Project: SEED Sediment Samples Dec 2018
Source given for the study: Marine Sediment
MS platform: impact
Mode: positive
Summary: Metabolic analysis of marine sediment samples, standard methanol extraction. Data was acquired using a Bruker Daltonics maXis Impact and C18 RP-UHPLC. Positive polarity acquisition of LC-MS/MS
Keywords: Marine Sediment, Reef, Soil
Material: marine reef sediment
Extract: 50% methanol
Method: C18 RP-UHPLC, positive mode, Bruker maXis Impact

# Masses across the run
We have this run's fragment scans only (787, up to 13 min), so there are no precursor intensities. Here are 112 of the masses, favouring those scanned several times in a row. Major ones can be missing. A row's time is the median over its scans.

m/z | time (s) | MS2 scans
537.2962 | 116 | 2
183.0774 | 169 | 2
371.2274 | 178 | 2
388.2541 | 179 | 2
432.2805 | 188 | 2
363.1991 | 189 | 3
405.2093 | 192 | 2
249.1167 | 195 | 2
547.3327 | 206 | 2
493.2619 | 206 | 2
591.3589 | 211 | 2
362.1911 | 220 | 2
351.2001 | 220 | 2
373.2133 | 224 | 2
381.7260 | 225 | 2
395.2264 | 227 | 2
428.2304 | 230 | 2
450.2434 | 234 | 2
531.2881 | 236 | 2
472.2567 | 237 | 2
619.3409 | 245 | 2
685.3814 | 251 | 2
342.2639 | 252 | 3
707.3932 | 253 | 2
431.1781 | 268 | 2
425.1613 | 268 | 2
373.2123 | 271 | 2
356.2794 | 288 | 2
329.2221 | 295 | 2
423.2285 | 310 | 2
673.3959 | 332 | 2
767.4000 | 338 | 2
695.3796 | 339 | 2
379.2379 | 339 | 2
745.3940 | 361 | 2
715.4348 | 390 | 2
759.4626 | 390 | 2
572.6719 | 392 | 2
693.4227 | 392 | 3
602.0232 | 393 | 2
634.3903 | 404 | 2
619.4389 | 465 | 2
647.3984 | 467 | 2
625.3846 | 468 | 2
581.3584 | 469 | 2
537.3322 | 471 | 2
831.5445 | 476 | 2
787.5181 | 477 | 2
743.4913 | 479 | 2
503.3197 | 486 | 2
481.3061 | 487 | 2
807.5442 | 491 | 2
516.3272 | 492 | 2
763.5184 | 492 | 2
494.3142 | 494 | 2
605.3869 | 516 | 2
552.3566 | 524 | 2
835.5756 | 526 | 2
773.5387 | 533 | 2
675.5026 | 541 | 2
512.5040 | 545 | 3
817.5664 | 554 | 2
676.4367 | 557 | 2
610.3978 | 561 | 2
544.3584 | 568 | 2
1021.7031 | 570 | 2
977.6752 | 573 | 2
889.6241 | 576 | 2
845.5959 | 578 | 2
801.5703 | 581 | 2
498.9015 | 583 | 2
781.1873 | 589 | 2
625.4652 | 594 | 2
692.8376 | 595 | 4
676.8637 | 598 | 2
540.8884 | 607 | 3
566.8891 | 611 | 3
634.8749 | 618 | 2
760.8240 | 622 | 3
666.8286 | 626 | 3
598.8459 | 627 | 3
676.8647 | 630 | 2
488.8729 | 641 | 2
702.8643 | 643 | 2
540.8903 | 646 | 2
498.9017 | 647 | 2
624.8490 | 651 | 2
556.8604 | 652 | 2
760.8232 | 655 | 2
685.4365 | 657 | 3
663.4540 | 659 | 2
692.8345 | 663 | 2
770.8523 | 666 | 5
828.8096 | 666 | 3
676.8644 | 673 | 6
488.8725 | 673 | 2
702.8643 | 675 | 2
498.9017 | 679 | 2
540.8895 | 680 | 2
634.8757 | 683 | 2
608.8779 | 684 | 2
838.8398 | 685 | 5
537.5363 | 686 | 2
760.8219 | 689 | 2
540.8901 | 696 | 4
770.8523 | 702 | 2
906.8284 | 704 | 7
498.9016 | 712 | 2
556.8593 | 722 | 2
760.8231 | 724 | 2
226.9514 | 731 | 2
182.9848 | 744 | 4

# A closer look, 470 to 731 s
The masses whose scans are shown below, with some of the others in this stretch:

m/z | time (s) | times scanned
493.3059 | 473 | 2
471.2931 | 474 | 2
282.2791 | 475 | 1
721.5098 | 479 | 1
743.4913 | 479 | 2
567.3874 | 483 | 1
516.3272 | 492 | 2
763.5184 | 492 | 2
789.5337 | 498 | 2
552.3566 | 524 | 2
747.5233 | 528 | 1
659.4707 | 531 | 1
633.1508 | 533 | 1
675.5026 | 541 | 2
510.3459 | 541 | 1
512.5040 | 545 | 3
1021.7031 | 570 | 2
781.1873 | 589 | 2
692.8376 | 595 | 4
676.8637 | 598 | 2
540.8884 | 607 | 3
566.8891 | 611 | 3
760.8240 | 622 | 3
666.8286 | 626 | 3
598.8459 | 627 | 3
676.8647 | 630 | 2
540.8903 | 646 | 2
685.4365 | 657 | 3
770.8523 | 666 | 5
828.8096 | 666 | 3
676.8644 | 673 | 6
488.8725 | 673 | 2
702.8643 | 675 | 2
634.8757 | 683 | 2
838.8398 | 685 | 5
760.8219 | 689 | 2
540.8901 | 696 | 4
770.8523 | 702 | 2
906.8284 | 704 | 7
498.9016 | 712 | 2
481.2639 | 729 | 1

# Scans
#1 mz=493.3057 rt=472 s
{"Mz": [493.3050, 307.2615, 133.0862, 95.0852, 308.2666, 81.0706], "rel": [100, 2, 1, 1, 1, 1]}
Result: Ion formula probably C30H41N2O4+. A better scan would help confirm this.

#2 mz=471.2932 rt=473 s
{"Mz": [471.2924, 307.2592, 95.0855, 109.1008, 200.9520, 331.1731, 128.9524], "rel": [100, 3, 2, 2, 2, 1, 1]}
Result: Ion formula probably C25H43O8+. A better scan would help confirm this.

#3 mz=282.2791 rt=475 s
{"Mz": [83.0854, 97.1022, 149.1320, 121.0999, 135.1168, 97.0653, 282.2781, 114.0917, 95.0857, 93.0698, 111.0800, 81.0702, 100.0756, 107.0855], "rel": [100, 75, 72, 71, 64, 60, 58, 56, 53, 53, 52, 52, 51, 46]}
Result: Assigned ions: 149.1320 C11H17+, 135.1168 C10H15+, 97.0653 C6H9O+, 83.0854 C6H11+. Ion C18H36NO+, likely [M+H]+ of C18H35NO; structure open. (p = 0.87) Likely class: Fatty Acyls.

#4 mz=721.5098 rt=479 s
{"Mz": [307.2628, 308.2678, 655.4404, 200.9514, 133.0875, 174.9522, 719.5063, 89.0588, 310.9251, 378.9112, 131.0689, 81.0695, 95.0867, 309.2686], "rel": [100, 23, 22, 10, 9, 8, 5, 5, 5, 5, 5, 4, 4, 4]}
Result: Assigned ions: 655.4404 C36H63O10+, 307.2628 C20H35O2+, 89.0588 C4H9O2+, 81.0695 C6H9+. [M+H]+ of C38H72O12; a weak lead is CCCCCC=CCC=CCCCCCCCC(=O)OCCOCCOCCOCCOCCOCCOCCOCCOCCOCCO or something close to it. (p = 0.56)

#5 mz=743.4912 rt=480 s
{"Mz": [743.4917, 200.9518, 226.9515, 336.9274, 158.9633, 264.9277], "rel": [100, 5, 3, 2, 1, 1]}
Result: Comes out with scan 4, and the two masses fit one molecule, C38H72O12, as [M+H]+ there and [M+Na]+ here. So this ion is probably C38H72NaO12+.

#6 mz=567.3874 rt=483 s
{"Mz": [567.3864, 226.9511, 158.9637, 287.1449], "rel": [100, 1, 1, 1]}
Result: Ion C30H56NaO8+, likely [M+Na]+ of C30H56O8; structure open.

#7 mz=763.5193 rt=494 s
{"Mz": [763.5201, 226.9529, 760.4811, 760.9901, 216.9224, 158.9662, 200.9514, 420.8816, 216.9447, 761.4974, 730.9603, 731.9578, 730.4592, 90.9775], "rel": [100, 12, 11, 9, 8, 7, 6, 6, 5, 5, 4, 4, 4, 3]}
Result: Ion formula probably C38H76NaO13+. A better scan would help confirm this.

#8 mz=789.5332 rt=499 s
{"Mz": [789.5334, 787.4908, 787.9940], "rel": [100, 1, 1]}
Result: Ion formula probably C40H78NaO13+. This ion alone may not settle the call.

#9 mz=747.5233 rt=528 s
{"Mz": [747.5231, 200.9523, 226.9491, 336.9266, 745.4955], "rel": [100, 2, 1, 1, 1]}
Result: Ion formula probably C38H76NaO12+. A better scan would help confirm this.

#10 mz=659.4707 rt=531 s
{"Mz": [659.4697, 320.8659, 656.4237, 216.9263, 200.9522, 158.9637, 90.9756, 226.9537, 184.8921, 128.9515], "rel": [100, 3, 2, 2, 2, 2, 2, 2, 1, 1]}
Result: Ion formula probably C34H68NaO10+. This ion alone may not settle the call.

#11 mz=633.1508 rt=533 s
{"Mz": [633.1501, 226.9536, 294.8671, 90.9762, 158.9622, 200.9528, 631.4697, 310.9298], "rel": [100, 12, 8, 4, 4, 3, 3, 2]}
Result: Ion formula probably C33H31Cl2N4O3S+. A better scan would help confirm this. (p = 0.64).
Chance of each structure for C33H30Cl2N4O3S [M+H]+:
Cc1cc(C)c(C2C(C#N)=C(N)N(c3ccc(Cl)c([N+](=O)[O-])c3)C3=C2C(=O)CC(C)(C)C3)cc1CSc1ccc(Cl)cc1 (7%)
Cc1cc(CSc2ccc(Cl)cc2)c(C)c(C2C(C#N)=C(N)N(c3cc([N+](=O)[O-])ccc3Cl)C3=C2C(=O)CC(C)(C)C3)c1 (4%)
Cc1cc(C)c(C2C(C#N)=C(N)N(c3cc([N+](=O)[O-])ccc3Cl)C3=C2C(=O)CC(C)(C)C3)cc1CSc1ccc(Cl)cc1 (3%)
Cc1cc(C)c(C2C(C#N)=C(N)N(c3ccc(Cl)cc3[N+](=O)[O-])C3=C2C(=O)CC(C)(C)C3)cc1CSc1ccc(Cl)cc1 (3%)
not listed (83%)

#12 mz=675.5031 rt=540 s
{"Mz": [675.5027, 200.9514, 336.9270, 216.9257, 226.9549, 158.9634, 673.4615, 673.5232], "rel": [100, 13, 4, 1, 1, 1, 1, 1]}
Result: Likely inorganic or metal-containing ion. (p = 0.80)

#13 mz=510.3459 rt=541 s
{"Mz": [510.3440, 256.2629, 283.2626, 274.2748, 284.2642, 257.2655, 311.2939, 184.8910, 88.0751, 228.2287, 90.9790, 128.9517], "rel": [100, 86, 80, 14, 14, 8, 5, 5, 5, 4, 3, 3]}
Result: By mass alone: 88.0751 C4H10NO+. Candidate ion formulas, none certain: C25H52NO7S+, score 0.26. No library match.

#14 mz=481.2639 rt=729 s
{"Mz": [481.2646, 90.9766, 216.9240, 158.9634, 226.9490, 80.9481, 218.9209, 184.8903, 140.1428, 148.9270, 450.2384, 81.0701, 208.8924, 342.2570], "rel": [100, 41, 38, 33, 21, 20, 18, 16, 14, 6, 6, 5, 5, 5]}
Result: By mass alone: 140.1428 C9H18N+, 81.0701 C6H9+. No confident formula. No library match.

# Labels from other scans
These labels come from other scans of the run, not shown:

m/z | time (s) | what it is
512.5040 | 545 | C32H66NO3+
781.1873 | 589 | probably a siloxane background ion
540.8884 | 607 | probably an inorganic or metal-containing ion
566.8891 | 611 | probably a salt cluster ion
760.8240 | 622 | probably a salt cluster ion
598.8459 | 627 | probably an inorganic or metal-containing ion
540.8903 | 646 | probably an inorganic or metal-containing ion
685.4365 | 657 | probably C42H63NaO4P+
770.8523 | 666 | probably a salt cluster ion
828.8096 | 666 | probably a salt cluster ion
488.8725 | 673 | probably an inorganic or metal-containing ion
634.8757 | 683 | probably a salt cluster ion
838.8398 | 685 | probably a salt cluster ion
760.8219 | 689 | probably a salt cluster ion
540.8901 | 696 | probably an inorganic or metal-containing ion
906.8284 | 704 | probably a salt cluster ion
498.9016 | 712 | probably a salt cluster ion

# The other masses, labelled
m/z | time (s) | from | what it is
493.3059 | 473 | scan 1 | tentatively C30H41N2O4+
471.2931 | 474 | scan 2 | tentatively C25H43O8+, in a PEG-type series, so probably a contaminant
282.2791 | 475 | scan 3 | probably C18H35NO [M+H]+
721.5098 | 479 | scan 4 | tentatively CCCCCC=CCC=CCCCCCCCC(=O)OCCOCCOCCOCCOCCOCCOCCOCCOCCOCCO or an isomer, C38H72O12 [M+H]+, usually a lab contaminant
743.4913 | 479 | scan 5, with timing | probably [M+Na]+ of the molecule that gives 721.5098 (C38H72O12), usually a lab contaminant
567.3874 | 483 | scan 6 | probably C30H56O8 [M+Na]+
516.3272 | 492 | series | likely a PEG-type polymer or detergent, in a series with steps of C2H4O
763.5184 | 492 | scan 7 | tentatively C38H76NaO13+, in a PEG-type series, so probably a contaminant
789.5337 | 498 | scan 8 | tentatively C40H78NaO13+
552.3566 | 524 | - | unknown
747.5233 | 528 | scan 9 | tentatively C38H76NaO12+
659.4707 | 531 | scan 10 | tentatively C34H68NaO10+
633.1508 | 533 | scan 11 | tentatively C33H31Cl2N4O3S+
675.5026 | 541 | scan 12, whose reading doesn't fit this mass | unknown
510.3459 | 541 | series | likely a PEG-type polymer or detergent, in a series with steps of C2H4O
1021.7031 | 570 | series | likely a PEG-type polymer or detergent, in a series with steps of C2H4O
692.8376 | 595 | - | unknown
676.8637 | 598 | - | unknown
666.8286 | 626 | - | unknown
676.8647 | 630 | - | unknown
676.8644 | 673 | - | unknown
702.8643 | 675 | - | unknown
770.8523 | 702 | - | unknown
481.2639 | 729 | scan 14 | unknown

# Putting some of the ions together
- At 479 s, 2 masses probably come from one molecule, tentatively CCCCCC=CCC=CCCCCCCCC(=O)OCCOCCOCCOCCOCCOCCOCCOCCOCCOCCO or an isomer (C38H72O12), usually a lab contaminant: 721.5098 [M+H]+ and 743.4913 [M+Na]+.